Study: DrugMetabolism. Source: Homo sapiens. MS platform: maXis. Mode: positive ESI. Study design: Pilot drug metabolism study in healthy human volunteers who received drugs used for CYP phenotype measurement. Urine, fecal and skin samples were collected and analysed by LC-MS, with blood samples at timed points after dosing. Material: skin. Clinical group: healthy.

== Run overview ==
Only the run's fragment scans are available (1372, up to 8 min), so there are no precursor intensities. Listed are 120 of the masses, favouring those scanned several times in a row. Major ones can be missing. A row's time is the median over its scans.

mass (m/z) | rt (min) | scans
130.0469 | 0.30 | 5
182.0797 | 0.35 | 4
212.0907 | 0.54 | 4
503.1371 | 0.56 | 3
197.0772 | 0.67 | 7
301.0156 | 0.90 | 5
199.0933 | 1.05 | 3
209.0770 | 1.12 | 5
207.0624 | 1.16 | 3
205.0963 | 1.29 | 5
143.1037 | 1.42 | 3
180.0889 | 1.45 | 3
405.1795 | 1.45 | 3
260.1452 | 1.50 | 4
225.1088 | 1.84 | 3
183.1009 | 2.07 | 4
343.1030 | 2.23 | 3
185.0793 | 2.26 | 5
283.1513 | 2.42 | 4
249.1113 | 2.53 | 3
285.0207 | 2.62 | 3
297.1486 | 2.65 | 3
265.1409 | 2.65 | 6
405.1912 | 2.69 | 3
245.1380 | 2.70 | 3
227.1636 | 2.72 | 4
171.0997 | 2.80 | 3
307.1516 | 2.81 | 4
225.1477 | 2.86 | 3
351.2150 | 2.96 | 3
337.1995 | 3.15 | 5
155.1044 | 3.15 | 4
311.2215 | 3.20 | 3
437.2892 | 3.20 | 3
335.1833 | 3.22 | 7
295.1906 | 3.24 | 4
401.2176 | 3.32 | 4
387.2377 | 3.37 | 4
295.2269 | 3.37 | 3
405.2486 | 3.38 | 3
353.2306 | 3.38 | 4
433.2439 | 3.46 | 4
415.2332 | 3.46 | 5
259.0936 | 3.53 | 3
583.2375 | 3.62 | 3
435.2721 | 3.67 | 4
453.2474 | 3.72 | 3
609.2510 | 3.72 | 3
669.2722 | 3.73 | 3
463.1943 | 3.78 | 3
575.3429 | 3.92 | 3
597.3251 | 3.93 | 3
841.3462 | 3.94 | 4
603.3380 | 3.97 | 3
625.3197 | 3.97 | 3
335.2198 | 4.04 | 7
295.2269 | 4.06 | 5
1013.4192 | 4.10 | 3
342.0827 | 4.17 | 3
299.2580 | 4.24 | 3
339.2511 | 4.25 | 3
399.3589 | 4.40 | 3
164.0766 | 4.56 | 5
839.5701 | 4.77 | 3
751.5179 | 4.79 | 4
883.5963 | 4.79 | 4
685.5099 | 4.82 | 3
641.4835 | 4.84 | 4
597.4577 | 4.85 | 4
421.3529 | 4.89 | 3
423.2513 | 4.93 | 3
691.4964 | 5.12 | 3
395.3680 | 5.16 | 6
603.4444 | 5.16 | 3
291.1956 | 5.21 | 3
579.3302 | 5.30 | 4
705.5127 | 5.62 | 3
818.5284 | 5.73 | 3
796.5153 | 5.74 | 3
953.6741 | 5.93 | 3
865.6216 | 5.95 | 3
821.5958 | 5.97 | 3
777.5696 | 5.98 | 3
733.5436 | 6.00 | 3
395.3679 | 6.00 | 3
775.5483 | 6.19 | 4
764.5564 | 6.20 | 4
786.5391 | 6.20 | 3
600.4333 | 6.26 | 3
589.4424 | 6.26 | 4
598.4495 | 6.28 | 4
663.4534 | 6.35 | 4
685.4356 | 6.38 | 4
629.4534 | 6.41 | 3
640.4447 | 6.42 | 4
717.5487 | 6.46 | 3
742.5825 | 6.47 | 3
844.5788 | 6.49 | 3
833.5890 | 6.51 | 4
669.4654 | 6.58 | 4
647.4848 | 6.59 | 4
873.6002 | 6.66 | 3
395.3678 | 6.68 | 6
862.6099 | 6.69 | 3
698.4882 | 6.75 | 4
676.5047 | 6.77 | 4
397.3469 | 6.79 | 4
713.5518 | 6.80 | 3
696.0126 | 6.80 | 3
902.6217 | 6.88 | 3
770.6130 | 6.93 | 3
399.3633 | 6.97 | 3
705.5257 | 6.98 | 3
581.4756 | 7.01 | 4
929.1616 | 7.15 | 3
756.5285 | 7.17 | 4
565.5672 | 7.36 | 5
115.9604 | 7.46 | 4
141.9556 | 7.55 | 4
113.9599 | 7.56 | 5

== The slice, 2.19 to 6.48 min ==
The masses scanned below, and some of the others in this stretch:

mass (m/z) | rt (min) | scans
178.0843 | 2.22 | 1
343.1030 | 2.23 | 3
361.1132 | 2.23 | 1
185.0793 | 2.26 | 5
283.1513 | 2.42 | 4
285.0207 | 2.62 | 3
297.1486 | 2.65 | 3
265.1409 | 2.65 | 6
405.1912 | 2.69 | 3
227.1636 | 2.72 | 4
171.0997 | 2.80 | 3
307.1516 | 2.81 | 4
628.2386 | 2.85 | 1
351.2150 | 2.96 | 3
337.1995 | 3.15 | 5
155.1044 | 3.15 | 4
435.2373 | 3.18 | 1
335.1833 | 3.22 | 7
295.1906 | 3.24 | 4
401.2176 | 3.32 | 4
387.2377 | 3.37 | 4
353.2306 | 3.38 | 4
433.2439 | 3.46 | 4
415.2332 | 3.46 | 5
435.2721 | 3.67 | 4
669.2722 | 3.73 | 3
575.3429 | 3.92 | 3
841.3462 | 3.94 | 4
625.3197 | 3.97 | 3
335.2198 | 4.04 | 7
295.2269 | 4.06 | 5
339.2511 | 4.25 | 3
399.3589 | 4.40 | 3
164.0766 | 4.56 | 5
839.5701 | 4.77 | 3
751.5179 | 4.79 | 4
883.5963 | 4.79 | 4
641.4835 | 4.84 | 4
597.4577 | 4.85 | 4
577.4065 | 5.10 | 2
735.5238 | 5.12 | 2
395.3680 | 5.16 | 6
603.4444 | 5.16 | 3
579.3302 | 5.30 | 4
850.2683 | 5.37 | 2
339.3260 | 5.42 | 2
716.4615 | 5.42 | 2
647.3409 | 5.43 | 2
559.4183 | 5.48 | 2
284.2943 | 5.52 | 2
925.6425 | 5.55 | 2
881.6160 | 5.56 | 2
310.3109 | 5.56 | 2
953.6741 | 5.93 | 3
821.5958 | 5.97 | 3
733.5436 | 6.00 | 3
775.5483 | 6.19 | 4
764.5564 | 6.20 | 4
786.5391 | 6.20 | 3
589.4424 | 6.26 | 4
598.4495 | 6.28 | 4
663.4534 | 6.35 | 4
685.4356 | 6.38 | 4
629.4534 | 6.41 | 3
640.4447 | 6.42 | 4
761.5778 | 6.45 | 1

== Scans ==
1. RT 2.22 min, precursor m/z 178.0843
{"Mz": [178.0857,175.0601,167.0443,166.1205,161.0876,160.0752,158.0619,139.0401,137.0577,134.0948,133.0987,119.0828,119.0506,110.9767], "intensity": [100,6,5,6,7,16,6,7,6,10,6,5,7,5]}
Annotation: Composition C10H12NO2+; not identified further. This scan alone may not settle the call.

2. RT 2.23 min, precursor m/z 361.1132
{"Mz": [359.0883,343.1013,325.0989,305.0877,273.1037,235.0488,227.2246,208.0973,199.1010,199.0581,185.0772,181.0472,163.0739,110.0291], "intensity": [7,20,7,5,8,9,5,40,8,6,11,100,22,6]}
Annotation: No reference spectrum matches. Ranked ion formulas (unconfirmed): C19H16F3N2O2+ 0.73. The first would be C19H15F3N2O2 as [M+H]+. Assuming C19H16F3N2O2+: assigned ions: 343.1013 C19H14F3N2O+, 181.0472 C7H8F3O2+. Losses from the precursor: H2O to 343.1013.

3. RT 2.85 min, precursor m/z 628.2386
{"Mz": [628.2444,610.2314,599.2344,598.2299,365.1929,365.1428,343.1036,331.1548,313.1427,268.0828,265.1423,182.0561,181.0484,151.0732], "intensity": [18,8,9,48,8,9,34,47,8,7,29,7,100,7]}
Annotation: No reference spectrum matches. Ranked ion formulas (unconfirmed): C25H42NO17+ 0.35. Losses from the precursor: CH2O to 598.2299.

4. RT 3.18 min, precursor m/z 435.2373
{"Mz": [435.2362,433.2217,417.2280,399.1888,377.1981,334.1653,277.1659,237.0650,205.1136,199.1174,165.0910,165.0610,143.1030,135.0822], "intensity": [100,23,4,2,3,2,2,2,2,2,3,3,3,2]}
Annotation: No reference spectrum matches. No confident formula. Losses from the precursor: H2O to 417.2280.

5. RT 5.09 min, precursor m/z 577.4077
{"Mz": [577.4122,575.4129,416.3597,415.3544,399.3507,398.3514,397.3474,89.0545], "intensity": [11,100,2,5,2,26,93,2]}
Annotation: Best ion formula, uncertain: C34H57O7+. This scan alone may not settle the call.

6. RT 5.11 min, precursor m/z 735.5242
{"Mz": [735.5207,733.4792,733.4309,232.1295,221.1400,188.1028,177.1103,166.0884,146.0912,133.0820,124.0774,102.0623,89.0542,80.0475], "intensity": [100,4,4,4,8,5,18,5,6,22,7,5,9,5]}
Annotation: Best ion formula, uncertain: C37H76NaO12+. Another ion of the same compound would help confirm this.

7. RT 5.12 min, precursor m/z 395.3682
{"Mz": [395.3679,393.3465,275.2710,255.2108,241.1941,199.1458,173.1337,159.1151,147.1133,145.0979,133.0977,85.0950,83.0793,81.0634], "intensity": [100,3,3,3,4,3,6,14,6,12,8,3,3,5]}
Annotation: Best ion formula, uncertain: C29H47+. This scan alone may not settle the call.

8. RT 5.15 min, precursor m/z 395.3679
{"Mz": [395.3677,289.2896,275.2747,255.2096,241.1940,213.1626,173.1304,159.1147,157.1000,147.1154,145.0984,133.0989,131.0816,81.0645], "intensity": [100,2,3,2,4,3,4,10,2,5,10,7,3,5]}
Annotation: Best ion formula, uncertain: C29H47+. (p = 0.88). Class: Steroids and steroid derivatives.
Peak assignments:
- 395.3677: C29H47+ precursor
- 289.2896: C21H37+
- 275.2747: C20H35+
- 255.2096: C19H27+
- 241.1940: C18H25+
- 213.1626: C16H21+
- 173.1304: C13H17+
- 159.1147: C12H15+
- 157.1000: C12H13+
- 147.1154: C11H15+
- 133.0989: C10H13+
Possible structures (probability):
- Ikshusterol, CCC(CCC(C)C1CCC2C3C(O)C=C4CC(O)CCC4(C)C3CCC12C)C(C)C as [M+H-2H2O]+ 0.19
- Stigmast-4-ene-3,6-diol, CCC(CCC(C)C1CCC2C3CC(O)C4=CC(O)CCC4(C)C3CCC12C)C(C)C as [M+H-2H2O]+ 0.04
- CCC(CCC(C)C1CCC2C3C=CC4=CC=CCC4(C)C3CCC12C)C(C)C as [M+H]+ 0.04
- not listed 0.73

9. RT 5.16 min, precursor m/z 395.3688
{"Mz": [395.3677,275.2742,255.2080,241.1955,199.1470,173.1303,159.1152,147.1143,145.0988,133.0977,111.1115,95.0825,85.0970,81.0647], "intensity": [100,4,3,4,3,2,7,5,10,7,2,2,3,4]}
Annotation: Best ion formula, uncertain: C29H47+. This scan alone may not settle the call.

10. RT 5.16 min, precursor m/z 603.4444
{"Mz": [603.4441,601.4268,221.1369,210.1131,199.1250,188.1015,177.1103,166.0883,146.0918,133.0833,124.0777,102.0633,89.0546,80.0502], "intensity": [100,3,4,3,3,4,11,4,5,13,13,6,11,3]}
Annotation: Best ion formula, uncertain: C31H64NaO9+. The call may need more than this one scan.

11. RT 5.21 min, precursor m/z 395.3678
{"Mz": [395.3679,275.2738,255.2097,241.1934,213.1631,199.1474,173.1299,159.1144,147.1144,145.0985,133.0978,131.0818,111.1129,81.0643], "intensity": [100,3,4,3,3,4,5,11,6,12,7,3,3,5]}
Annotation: Best ion formula, uncertain: C29H47+. (p = 0.88).
Peak assignments:
- 395.3679: C29H47+ precursor
- 275.2738: C20H35+
- 255.2097: C19H27+
- 241.1934: C18H25+
- 213.1631: C16H21+
- 199.1474: C15H19+
- 173.1299: C13H17+
- 159.1144: C12H15+
Possible structures (probability):
- Ikshusterol, CCC(CCC(C)C1CCC2C3C(O)C=C4CC(O)CCC4(C)C3CCC12C)C(C)C as [M+H-2H2O]+ 0.19
- Stigmast-4-ene-3,6-diol, CCC(CCC(C)C1CCC2C3CC(O)C4=CC(O)CCC4(C)C3CCC12C)C(C)C as [M+H-2H2O]+ 0.04
- CCC(CCC(C)C1CCC2C3C=CC4=CC=CCC4(C)C3CCC12C)C(C)C as [M+H]+ 0.04
- not listed 0.73

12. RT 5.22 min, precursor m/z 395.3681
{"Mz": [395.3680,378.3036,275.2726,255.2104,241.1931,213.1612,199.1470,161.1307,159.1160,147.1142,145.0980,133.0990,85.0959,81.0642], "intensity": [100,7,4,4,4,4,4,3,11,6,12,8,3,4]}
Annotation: Best ion formula, uncertain: C29H47+. (p = 0.88). Class: Steroids and steroid derivatives.
Peak assignments:
- 395.3680: C29H47+ precursor
- 275.2726: C20H35+
- 255.2104: C19H27+
- 241.1931: C18H25+
- 213.1612: C16H21+
- 199.1470: C15H19+
- 161.1307: C12H17+
- 159.1160: C12H15+
- 133.0990: C10H13+
Possible structures (probability):
- Ikshusterol, CCC(CCC(C)C1CCC2C3C(O)C=C4CC(O)CCC4(C)C3CCC12C)C(C)C as [M+H-2H2O]+ 0.19
- Stigmast-4-ene-3,6-diol, CCC(CCC(C)C1CCC2C3CC(O)C4=CC(O)CCC4(C)C3CCC12C)C(C)C as [M+H-2H2O]+ 0.04
- CCC(CCC(C)C1CCC2C3C=CC4=CC=CCC4(C)C3CCC12C)C(C)C as [M+H]+ 0.04
- not listed 0.73

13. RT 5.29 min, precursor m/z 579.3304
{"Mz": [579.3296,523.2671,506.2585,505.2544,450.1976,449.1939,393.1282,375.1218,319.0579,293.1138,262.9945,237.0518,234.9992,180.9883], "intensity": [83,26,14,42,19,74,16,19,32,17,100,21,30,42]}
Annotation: Best ion formula, uncertain: C28H52O10P+. (p = 0.67).
Peak assignments:
- 579.3296: C28H52O10P+ precursor
- 523.2671: C24H44O10P+
- 505.2544: C24H42O9P+
- 449.1939: C20H34O9P+
- 393.1282: C16H26O9P+
- 180.9883: C4H6O6P+

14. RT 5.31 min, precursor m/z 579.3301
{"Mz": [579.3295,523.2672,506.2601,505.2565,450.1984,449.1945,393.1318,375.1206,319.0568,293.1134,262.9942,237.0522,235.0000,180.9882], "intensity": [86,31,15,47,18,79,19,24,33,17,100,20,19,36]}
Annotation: Best ion formula, uncertain: C28H52O10P+. (p = 0.67).
Peak assignments:
- 579.3295: C28H52O10P+ precursor
- 523.2672: C24H44O10P+
- 505.2565: C24H42O9P+
- 449.1945: C20H34O9P+
- 393.1318: C16H26O9P+
- 180.9882: C4H6O6P+

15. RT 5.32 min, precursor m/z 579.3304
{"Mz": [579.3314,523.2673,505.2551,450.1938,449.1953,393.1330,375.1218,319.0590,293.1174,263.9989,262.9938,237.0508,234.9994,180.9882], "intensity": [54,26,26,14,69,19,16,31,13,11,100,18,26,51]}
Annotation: Best ion formula, uncertain: C28H52O10P+. (p = 0.67).
Peak assignments:
- 579.3314: C28H52O10P+ precursor
- 523.2673: C24H44O10P+
- 505.2551: C24H42O9P+
- 449.1953: C20H34O9P+
- 393.1330: C16H26O9P+
- 293.1174: C19H17O3+
- 237.0508: C8H14O6P+
- 180.9882: C4H6O6P+

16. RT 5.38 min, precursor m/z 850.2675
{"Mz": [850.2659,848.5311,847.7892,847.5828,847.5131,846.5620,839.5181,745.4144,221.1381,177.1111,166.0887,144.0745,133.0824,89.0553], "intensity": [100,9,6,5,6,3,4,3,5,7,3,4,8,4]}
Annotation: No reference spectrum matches. No confident formula. By mass alone: 144.0745 C5H10N3O2+.

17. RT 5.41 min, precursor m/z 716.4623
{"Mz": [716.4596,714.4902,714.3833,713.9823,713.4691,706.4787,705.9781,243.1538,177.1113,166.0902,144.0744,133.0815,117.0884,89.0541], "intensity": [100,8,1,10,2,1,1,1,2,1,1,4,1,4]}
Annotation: Best ion formula, uncertain: C34H70NO12S+. This scan alone may not settle the call.

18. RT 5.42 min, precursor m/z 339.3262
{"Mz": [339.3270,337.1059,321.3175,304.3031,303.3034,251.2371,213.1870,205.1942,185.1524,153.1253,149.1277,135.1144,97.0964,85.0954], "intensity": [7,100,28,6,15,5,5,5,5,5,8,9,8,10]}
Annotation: Best ion formula, uncertain: C22H43O2+. Some main peaks are unassigned, so the spectrum may be mixed.

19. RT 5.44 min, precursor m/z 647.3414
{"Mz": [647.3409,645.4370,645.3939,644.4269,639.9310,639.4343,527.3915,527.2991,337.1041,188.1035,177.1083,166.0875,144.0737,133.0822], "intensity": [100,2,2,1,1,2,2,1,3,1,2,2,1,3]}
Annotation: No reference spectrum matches. No confident formula.

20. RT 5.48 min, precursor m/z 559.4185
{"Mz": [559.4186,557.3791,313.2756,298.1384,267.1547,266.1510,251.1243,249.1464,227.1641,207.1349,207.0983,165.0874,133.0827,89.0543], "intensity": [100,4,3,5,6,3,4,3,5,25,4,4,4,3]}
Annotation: C29H60NaO8+; most likely C29H60O8 as [M+Na]+. No structure assigned. Another ion of the same compound would help confirm this. (p = 0.89).
Peak assignments:
- 559.4186: C29H60NaO8+ precursor
- 313.2756: C19H37O3+
- 227.1641: C13H23O3+

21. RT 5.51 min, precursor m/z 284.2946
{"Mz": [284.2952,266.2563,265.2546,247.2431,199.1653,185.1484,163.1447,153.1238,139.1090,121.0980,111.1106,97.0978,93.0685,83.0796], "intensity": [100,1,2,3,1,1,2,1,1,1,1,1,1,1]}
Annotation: Best ion formula, uncertain: C18H38NO+.

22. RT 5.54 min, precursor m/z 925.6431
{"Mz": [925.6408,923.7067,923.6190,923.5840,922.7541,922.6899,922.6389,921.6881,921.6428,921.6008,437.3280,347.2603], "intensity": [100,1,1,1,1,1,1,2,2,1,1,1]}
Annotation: Best ion formula, uncertain: C46H94NaO16+. Another ion of the same compound would help confirm this.

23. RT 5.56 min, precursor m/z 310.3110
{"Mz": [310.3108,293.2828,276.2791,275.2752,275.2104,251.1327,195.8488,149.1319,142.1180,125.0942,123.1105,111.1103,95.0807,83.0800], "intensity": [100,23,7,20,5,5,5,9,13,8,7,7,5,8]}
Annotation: Best ion formula, uncertain: C20H40NO+.

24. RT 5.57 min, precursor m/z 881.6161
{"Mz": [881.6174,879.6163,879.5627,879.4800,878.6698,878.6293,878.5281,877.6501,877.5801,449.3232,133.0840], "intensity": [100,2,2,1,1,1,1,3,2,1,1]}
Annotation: Best ion formula, uncertain: C44H90NaO15+. Another ion of the same compound would help confirm this.

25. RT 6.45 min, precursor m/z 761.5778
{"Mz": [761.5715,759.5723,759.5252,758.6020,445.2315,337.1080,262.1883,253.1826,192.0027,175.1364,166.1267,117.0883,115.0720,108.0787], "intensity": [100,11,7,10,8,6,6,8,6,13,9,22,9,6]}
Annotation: Best ion formula, uncertain: C41H82N2O8P+. Another ion of the same compound would help confirm this.

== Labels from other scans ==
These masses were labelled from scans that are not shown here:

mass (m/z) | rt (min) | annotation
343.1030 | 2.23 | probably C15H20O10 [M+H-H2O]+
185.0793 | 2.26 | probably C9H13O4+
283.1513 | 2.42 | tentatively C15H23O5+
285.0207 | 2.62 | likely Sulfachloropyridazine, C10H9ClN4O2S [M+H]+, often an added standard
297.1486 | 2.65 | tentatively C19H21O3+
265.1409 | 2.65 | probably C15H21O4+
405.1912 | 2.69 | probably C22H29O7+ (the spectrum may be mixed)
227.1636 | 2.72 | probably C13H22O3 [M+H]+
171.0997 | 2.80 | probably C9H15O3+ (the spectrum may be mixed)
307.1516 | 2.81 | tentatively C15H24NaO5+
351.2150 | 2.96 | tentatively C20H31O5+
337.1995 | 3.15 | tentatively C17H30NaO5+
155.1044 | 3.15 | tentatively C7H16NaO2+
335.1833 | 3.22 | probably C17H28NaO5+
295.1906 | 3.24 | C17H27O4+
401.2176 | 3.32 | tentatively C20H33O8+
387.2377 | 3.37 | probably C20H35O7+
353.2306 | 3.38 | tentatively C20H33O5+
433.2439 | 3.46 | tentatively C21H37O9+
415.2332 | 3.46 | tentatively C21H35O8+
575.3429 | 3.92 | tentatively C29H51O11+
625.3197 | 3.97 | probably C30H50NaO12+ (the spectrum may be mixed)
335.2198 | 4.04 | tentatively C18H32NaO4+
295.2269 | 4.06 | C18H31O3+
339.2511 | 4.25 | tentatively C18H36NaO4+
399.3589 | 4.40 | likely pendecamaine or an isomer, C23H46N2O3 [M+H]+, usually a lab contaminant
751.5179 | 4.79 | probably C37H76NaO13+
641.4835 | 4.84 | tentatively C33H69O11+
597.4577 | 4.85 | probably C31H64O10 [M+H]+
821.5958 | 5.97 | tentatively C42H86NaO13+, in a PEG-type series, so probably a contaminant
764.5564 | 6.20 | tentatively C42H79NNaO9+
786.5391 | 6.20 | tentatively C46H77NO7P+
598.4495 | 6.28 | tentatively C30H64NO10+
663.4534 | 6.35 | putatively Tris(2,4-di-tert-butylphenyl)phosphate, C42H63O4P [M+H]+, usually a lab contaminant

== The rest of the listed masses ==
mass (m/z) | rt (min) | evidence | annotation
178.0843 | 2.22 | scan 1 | probably C10H12NO2+
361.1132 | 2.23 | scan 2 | unknown
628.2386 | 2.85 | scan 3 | unknown
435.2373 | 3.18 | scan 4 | unknown
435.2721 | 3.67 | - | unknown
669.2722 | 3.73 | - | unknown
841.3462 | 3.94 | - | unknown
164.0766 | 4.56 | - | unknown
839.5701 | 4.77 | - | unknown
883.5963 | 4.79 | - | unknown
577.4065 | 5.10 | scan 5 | tentatively C34H57O7+
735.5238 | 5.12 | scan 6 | tentatively C37H76NaO12+
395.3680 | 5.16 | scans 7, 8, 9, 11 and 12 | tentatively C29H47+
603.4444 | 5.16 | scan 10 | tentatively C31H64NaO9+
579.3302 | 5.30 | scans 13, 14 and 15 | tentatively C28H52O10P+
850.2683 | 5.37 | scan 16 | unknown
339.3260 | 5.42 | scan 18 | tentatively C22H43O2+ (the spectrum may be mixed)
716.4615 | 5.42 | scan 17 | tentatively C34H70NO12S+, in a PEG-type series, so probably a contaminant
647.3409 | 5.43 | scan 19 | unknown
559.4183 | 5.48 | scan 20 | probably C29H60O8 [M+Na]+
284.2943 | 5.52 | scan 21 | tentatively C18H38NO+
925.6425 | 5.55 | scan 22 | tentatively C46H94NaO16+
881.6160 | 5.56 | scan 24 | tentatively C44H90NaO15+
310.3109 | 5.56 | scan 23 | tentatively C20H40NO+
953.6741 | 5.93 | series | likely a PEG-type polymer or detergent, in a series 44.026 Da apart in neutral mass
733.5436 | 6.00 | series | likely a PEG-type polymer or detergent, in a series 44.026 Da apart in neutral mass
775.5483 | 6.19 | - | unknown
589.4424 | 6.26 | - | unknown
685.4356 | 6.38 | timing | probably [M+Na]+ of the molecule that gives 663.4534 (putatively Tris(2,4-di-tert-butylphenyl)phosphate), usually a lab contaminant
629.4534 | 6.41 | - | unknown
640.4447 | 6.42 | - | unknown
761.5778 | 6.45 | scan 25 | tentatively C41H82N2O8P+

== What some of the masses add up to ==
- At 6.35 min, 2 masses probably come from one molecule, putatively Tris(2,4-di-tert-butylphenyl)phosphate (C42H63O4P), usually a lab contaminant: 663.4534 [M+H]+ and 685.4356 [M+Na]+.